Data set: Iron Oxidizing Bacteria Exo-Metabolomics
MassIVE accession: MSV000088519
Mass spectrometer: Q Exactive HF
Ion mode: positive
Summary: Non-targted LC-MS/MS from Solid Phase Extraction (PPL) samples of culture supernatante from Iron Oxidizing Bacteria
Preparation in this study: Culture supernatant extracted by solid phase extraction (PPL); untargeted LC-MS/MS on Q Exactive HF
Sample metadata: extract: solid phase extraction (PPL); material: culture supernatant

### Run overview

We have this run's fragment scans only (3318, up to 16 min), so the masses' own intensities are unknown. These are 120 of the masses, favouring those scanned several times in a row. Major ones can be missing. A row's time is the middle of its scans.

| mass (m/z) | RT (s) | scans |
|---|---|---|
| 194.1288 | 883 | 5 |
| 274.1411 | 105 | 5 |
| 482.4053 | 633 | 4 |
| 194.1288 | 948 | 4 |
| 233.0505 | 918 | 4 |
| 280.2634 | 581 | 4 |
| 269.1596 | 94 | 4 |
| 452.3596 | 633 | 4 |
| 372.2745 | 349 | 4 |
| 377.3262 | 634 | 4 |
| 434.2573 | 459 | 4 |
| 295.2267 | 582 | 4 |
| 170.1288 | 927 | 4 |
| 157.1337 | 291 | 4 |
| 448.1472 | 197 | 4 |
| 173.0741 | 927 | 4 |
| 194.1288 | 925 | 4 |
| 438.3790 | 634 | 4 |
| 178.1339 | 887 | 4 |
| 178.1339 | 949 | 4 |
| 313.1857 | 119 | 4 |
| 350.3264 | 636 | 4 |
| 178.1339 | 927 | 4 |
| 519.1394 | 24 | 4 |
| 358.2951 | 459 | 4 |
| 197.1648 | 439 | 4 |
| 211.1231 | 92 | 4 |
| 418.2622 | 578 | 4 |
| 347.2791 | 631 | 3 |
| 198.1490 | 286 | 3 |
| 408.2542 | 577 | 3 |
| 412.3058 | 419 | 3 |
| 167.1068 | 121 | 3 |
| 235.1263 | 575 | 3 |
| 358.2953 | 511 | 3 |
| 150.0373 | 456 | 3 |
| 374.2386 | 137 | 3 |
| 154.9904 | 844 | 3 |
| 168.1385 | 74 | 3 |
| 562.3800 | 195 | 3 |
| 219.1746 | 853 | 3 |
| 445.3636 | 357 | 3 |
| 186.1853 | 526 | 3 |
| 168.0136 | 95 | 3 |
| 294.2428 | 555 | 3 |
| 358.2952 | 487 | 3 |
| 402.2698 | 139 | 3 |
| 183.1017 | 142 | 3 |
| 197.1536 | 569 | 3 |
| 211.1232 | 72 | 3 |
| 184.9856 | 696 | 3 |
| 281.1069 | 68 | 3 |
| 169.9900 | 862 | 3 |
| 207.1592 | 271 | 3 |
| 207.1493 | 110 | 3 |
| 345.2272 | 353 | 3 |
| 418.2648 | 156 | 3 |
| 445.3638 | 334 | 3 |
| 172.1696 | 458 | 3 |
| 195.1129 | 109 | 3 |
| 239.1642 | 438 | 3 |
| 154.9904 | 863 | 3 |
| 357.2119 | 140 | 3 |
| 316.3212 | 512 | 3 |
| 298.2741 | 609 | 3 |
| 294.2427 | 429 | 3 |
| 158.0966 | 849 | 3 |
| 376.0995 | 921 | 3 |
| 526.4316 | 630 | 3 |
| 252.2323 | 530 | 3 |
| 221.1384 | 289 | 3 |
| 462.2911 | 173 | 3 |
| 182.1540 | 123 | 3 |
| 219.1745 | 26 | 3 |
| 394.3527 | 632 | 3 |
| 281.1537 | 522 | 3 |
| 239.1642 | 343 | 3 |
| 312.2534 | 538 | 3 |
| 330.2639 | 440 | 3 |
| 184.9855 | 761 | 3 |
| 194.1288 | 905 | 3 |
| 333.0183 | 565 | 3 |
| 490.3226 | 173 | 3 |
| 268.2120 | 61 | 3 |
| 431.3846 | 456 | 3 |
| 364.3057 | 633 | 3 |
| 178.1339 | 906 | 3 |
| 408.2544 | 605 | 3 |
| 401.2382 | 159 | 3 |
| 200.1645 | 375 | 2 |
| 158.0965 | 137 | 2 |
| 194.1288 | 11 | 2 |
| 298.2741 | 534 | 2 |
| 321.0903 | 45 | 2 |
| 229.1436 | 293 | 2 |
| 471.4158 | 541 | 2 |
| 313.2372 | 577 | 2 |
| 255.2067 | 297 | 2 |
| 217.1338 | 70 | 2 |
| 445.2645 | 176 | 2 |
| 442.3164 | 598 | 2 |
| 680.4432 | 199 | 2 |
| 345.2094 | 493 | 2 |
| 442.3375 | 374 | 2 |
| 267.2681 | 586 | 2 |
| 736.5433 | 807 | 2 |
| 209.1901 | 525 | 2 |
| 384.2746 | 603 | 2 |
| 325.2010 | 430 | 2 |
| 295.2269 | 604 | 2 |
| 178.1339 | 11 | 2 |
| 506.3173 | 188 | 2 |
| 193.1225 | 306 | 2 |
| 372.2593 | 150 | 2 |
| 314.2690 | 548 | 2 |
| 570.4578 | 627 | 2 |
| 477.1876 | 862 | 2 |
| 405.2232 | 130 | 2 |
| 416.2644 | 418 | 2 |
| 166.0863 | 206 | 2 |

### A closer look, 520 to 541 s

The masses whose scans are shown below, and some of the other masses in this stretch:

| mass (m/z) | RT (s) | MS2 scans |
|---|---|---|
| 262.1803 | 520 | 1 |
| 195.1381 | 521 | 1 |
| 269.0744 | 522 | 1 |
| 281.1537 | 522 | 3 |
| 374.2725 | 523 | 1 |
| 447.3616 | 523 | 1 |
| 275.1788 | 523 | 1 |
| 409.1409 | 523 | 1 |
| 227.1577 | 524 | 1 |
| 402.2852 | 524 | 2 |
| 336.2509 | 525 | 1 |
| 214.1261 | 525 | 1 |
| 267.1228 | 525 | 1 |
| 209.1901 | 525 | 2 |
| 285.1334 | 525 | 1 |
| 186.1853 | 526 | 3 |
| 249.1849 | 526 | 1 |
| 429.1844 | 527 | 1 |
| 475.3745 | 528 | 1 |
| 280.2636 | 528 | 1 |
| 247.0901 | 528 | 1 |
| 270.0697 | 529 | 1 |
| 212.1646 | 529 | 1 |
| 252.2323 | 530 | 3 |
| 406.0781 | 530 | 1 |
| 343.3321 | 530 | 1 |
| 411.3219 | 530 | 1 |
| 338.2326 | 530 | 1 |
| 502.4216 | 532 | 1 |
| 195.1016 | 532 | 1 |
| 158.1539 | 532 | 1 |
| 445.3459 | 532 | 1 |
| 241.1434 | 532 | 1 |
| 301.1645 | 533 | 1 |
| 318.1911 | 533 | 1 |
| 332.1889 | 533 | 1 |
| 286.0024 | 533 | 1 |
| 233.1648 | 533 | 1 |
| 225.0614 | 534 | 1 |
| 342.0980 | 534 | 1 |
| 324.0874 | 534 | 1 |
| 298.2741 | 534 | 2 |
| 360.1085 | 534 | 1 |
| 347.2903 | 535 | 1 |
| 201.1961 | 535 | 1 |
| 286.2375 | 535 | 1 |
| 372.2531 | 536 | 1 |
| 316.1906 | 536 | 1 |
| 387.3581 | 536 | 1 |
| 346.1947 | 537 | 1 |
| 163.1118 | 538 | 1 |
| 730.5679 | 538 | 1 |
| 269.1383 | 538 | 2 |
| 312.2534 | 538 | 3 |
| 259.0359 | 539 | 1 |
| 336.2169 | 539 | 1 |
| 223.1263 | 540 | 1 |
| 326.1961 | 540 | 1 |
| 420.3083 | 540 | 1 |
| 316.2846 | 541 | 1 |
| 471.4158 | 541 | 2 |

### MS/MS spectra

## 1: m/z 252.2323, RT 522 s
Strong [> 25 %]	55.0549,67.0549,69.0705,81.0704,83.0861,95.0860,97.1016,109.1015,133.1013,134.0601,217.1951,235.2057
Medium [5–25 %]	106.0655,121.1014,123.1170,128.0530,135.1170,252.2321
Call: Neutral losses: NH3 to 235.2057, H2O + NH3 to 217.1951. Fragments: 95.0860 C7H11+, 81.0704 C6H9+, 69.0705 C5H9+. The ion is C16H30NO+.

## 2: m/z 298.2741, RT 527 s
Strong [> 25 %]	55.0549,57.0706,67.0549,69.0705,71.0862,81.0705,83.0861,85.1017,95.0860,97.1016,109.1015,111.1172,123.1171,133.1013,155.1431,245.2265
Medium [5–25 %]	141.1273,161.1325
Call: Assigned ions: 95.0860 C7H11+, 83.0861 C6H11+, 81.0705 C6H9+, 69.0705 C5H9+. The ion is C18H36NO2+.

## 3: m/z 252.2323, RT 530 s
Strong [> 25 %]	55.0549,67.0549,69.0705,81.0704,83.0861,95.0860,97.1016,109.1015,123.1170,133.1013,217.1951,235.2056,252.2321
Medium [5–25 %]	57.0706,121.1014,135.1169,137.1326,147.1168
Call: Neutral losses: NH3 to 235.2056, H2O + NH3 to 217.1951. Fragments: 95.0860 C7H11+, 81.0704 C6H9+. Tentatively the lipid FA 16:2 amide (C16H29NO, [M+H]+).

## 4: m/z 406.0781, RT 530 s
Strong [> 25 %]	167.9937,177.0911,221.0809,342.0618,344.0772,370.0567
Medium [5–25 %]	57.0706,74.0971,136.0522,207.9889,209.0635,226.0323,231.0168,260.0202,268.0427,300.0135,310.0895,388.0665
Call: C19H20NO5S2+; most likely C19H19NO5S2 as [M+H]+. No structure assigned.

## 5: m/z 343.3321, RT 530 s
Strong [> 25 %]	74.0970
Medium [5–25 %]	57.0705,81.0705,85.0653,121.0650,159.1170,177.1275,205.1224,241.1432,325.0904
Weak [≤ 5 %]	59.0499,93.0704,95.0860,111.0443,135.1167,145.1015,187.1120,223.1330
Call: Tentative formulas, best first: C20H43N2O2+, score 0.52. The first would be C20H42N2O2 as [M+H]+. If C20H43N2O2+: fragments: 121.0650 C8H9O+, 85.0653 C5H9O+, 74.0970 C4H12N+, 57.0705 C4H9+. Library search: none.

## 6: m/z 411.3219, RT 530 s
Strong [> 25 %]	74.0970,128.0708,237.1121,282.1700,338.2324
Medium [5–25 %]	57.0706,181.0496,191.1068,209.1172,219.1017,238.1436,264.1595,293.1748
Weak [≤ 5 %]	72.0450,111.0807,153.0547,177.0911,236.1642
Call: Small ions: 128.0708 C6H10NO2+, 74.0970 C4H12N+. Formula: undetermined. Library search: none.

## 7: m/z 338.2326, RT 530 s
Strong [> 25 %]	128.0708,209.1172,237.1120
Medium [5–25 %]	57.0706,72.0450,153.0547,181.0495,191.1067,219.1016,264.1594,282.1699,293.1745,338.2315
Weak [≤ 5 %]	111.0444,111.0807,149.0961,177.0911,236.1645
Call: Neutral losses: C4H8 to 282.1699. Peaks explained: 237.1120 C13H17O4+, 209.1172 C12H17O3+, 181.0495 C9H9O4+, 128.0708 C6H10NO2+. C19H32NO4+; most likely C19H31NO4 as [M+H]+. No structure assigned.

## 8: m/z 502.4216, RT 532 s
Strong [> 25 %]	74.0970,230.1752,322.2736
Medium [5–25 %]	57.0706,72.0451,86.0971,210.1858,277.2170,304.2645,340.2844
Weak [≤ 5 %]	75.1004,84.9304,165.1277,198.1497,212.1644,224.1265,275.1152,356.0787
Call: Small ions: 86.0971 C5H12N+, 74.0970 C4H12N+, 72.0451 C3H6NO+. Formula: undetermined. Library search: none.

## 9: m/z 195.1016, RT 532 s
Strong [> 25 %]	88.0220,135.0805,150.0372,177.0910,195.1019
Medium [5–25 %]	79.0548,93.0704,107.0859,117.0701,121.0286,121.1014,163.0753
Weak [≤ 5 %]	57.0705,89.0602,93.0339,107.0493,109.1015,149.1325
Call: Neutral losses: H2O to 177.0910, CH4O to 163.0753, C2H4O2 to 135.0805. Assigned ions: 177.0910 C11H13O2+, 135.0805 C9H11O+. C11H15O3+; most likely C11H14O3 as [M+H]+. No structure assigned.

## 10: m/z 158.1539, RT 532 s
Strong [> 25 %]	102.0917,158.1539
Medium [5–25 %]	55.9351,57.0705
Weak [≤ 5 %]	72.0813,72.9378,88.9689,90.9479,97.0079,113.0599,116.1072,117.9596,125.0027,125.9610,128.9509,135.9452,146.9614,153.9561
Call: Neutral losses: C4H8 to 102.0917. Assigned ions: 102.0917 C5H12NO+, 57.0705 C4H9+. C9H20NO+; most likely C9H19NO as [M+H]+. No structure assigned.
Candidates for C9H19NO [M+H]+, with the chance of each: 0.06 3-methyl-N-(2-methylpropyl)butanamide, CC(C)CNC(=O)CC(C)C; 0.06 N-(2-methylpropyl)pentanamide, CCCCC(=O)NCC(C)C; 0.05 N,N-dibutylformamide, CCCCN(C=O)CCCC; 0.83 not listed

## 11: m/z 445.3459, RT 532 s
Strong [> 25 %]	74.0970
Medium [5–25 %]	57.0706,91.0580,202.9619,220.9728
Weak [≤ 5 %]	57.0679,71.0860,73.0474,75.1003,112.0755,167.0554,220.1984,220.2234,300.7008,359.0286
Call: Small ions: 74.0970 C4H12N+. Tentative formulas, best first: C24H49N2O3S+, score 0.15. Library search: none.

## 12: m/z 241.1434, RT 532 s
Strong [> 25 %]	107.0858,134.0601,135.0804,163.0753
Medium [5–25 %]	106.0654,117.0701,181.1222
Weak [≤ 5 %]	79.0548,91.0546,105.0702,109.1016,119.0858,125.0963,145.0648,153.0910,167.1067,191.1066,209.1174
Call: Neutral losses: C2H4O2 to 181.1222. Peaks explained: 181.1222 C11H17O2+, 163.0753 C10H11O2+, 135.0804 C9H11O+, 107.0858 C8H11+. C13H21O4+; most likely C13H20O4 as [M+H]+. No structure assigned.

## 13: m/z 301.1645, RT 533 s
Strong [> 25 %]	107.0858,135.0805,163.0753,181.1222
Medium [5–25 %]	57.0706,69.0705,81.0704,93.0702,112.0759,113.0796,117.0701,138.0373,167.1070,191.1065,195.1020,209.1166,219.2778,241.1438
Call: Assigned ions: 181.1222 C11H17O2+, 163.0753 C10H11O2+, 135.0805 C9H11O+, 107.0858 C8H11+. C15H25O6+; most likely C15H24O6 as [M+H]+. No structure assigned.

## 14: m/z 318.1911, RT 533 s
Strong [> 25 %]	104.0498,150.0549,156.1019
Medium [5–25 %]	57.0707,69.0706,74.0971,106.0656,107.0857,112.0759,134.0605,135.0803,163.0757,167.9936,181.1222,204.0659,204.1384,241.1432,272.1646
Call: Comes out with scan 13, and together they fit one molecule, C15H24O6, as [M+H]+ there and [M+NH4]+ here. So this ion is probably C15H28NO6+.

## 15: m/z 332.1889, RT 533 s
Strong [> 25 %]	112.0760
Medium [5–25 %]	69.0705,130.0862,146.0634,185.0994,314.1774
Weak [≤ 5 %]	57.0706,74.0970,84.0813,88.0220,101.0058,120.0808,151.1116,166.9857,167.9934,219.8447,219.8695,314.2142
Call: Assigned product ions: 185.0994 C10H17OS+, 130.0862 C6H12NO2+, 112.0760 C6H10NO+, 69.0705 C5H9+. Ion formula probably C16H30NO4S+.

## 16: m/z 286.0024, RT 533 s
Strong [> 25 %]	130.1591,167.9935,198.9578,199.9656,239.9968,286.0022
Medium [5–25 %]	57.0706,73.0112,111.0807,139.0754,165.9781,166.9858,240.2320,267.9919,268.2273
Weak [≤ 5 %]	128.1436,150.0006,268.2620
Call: C11H12NO2S3+; most likely C11H11NO2S3 as [M+H]+. No structure assigned.

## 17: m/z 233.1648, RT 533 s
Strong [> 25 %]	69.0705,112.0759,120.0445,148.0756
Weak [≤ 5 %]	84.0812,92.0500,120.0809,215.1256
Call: Assigned ions: 148.0756 C9H10NO+, 120.0445 C7H6NO+, 112.0759 C6H10NO+, 69.0705 C5H9+. C14H21N2O+; most likely C14H20N2O as [M+H]+. No structure assigned.
Candidates for C14H20N2O [M+H]+, with the chance of each: 0.45 N-ethyl-N-phenylpiperidine-1-carboxamide, CCN(C(=O)N1CCCCC1)c1ccccc1; 0.55 not listed

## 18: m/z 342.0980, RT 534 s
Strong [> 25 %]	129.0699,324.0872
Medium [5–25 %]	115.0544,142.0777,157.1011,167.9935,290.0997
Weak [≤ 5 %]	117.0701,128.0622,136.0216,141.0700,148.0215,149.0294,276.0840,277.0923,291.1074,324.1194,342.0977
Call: Ion formula probably C19H20NOS2+. This ion alone may not settle the call.

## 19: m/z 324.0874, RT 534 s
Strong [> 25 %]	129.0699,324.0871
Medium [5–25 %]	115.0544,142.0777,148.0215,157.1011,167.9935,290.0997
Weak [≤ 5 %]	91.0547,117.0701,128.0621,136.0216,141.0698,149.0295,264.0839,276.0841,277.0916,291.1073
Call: Neutral losses: H2S to 290.0997. C19H18NS2+; most likely C19H17NS2 as [M+H]+. No structure assigned.

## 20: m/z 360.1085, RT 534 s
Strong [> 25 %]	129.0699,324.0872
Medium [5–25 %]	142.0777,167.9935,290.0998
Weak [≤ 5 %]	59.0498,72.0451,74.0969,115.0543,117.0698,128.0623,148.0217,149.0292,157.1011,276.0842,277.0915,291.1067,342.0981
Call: Fragment formulas: 290.0998 C19H16NS+, 167.9935 C7H6NS2+, 157.1011 C12H13+, 129.0699 C10H9+. C19H22NO2S2+; most likely C19H21NO2S2 as [M+H]+. No structure assigned.

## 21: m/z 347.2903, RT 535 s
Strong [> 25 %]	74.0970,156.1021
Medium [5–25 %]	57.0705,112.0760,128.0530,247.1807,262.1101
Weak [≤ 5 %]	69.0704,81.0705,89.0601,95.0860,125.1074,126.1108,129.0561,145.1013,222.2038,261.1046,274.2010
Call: Small ions: 112.0760 C6H10NO+, 74.0970 C4H12N+, 57.0705 C4H9+. Tentative formulas, best first: C18H39N2O4+, score 0.47. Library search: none.

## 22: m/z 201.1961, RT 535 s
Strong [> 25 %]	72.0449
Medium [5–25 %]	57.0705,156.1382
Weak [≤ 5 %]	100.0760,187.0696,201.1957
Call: Neutral losses: C2H7N to 156.1382. Likely 1,1-dibutyl-3,3-dimethylurea, CCCCN(CCCC)C(=O)N(C)C (C11H24N2O, [M+H]+).
Candidates for C11H24N2O [M+H]+, with the chance of each: 0.77 1,1-dibutyl-3,3-dimethylurea, CCCCN(CCCC)C(=O)N(C)C; 0.23 not listed

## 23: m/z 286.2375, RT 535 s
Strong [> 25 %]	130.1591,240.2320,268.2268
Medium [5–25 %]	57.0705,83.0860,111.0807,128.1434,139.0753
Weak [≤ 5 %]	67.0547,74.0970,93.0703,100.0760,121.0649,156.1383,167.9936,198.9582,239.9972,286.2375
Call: Assigned ions: 240.2320 C15H30NO+, 130.1591 C8H20N+. C16H32NO3+; most likely C16H31NO3 as [M+H]+. No structure assigned.
Candidates for C16H31NO3 [M+H]+, with the chance of each: 0.14 CCCCN(CCCC)C(=O)CCCCCCC(=O)O (in silico); 0.05 8-(octylamino)-8-oxooctanoic acid, CCCCCCCCNC(=O)CCCCCCC(=O)O; 0.81 not listed

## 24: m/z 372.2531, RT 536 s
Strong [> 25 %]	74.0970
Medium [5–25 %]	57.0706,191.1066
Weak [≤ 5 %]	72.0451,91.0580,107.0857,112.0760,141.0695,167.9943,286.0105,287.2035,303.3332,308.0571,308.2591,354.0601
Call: Assigned ions: 191.1066 C12H15O2+, 74.0970 C4H12N+, 57.0706 C4H9+. Ion formula probably C23H34NO3+.

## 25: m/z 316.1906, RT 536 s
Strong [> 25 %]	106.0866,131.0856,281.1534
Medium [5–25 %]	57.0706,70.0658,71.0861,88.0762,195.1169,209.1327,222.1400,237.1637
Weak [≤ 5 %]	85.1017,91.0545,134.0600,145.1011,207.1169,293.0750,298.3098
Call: Neutral losses: H2O + NH3 to 281.1534. Fragments: 237.1637 C18H21+, 131.0856 C10H11+, 57.0706 C4H9+. The ion is C19H26NO3+.

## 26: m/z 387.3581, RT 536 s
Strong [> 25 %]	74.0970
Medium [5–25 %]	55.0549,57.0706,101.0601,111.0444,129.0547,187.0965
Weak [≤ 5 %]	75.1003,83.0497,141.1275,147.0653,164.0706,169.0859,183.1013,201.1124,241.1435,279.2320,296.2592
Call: Tentative formulas, best first: C22H47N2O3+, score 0.68. The first would be C22H46N2O3 as [M+H]+. If C22H47N2O3+: fragment formulas: 111.0444 C6H7O2+, 74.0970 C4H12N+. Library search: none.

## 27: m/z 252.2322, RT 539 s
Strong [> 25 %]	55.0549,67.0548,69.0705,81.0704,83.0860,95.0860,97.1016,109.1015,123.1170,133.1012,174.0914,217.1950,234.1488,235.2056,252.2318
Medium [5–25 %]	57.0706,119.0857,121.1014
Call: Neutral losses: NH3 to 235.2056, H2O + NH3 to 217.1950. Assigned product ions: 95.0860 C7H11+, 81.0704 C6H9+. Tentatively the lipid FA 16:2 amide (C16H29NO, [M+H]+).

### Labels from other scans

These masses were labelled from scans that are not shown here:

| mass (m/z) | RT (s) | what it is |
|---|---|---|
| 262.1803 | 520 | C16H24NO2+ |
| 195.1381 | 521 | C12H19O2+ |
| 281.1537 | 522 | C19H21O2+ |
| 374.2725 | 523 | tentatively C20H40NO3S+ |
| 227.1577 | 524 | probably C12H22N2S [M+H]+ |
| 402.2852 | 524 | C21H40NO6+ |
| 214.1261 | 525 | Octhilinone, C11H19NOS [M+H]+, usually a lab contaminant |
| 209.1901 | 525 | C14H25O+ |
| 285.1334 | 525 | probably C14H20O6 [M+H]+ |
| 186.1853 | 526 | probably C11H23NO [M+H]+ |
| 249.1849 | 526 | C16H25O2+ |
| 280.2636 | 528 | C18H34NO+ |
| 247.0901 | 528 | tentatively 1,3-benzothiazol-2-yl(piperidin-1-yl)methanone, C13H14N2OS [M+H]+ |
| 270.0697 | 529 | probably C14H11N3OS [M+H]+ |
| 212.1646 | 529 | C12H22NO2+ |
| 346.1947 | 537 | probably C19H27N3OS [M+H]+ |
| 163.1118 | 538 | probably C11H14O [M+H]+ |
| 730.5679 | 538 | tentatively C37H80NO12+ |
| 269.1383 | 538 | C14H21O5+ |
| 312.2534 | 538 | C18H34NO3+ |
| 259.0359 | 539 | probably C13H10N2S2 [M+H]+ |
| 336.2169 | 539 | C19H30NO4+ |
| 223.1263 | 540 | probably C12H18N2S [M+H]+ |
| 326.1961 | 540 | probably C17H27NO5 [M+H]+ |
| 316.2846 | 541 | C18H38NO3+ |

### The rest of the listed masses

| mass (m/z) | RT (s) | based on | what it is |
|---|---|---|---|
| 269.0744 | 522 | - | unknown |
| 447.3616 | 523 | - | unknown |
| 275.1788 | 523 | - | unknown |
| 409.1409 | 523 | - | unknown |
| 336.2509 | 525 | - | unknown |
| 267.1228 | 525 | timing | probably [M+H-H2O]+ of the molecule that gives 285.1334 (C14H20O6) |
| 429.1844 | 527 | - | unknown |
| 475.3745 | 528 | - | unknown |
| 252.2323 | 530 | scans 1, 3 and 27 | tentatively FA 16:2 amide, C16H29NO [M+H]+ |
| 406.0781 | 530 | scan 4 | probably C19H19NO5S2 [M+H]+ |
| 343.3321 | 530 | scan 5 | unknown |
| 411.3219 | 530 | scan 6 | unknown |
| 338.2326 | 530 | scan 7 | probably C19H31NO4 [M+H]+ |
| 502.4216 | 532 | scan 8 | unknown |
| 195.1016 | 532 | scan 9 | probably C11H14O3 [M+H]+ |
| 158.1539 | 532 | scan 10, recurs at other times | probably C9H19NO [M+H]+ (perhaps background, or a peak's tail) |
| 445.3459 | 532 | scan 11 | unknown |
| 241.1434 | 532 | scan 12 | probably C13H20O4 [M+H]+ |
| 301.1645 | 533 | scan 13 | probably C15H24O6 [M+H]+ |
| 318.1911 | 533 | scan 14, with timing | probably [M+NH4]+ of the molecule that gives 301.1645 (C15H24O6) |
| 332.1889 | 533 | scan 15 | tentatively C16H30NO4S+ |
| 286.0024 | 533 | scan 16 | probably C11H11NO2S3 [M+H]+ |
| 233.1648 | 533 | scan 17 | probably C14H20N2O [M+H]+ |
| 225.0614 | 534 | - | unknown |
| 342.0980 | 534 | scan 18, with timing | probably [M+H-H2O]+ of the molecule that gives 360.1085 (C19H21NO2S2) |
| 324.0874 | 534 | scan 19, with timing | probably [M+H-2H2O]+ of the molecule that gives 360.1085 (C19H21NO2S2) |
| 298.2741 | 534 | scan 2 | C18H36NO2+ |
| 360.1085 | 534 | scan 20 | probably C19H21NO2S2 [M+H]+ |
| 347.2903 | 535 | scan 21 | unknown |
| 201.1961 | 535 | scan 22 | likely 1,1-dibutyl-3,3-dimethylurea, C11H24N2O [M+H]+ |
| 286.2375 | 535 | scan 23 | probably C16H31NO3 [M+H]+ |
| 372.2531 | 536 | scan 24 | tentatively C23H34NO3+ |
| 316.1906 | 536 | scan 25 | C19H26NO3+ |
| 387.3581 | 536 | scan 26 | unknown |
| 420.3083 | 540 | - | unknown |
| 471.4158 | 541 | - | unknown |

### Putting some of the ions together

- At 525 s, 2 masses probably come from one molecule, C14H20O6: 285.1334 [M+H]+ and 267.1228 [M+H-H2O]+.
- At 533 s, 2 masses probably come from one molecule, C15H24O6: 301.1645 [M+H]+ and 318.1911 [M+NH4]+.
- At 534 s, 3 masses probably come from one molecule, C19H21NO2S2: 360.1085 [M+H]+, 342.0980 [M+H-H2O]+ and 324.0874 [M+H-2H2O]+.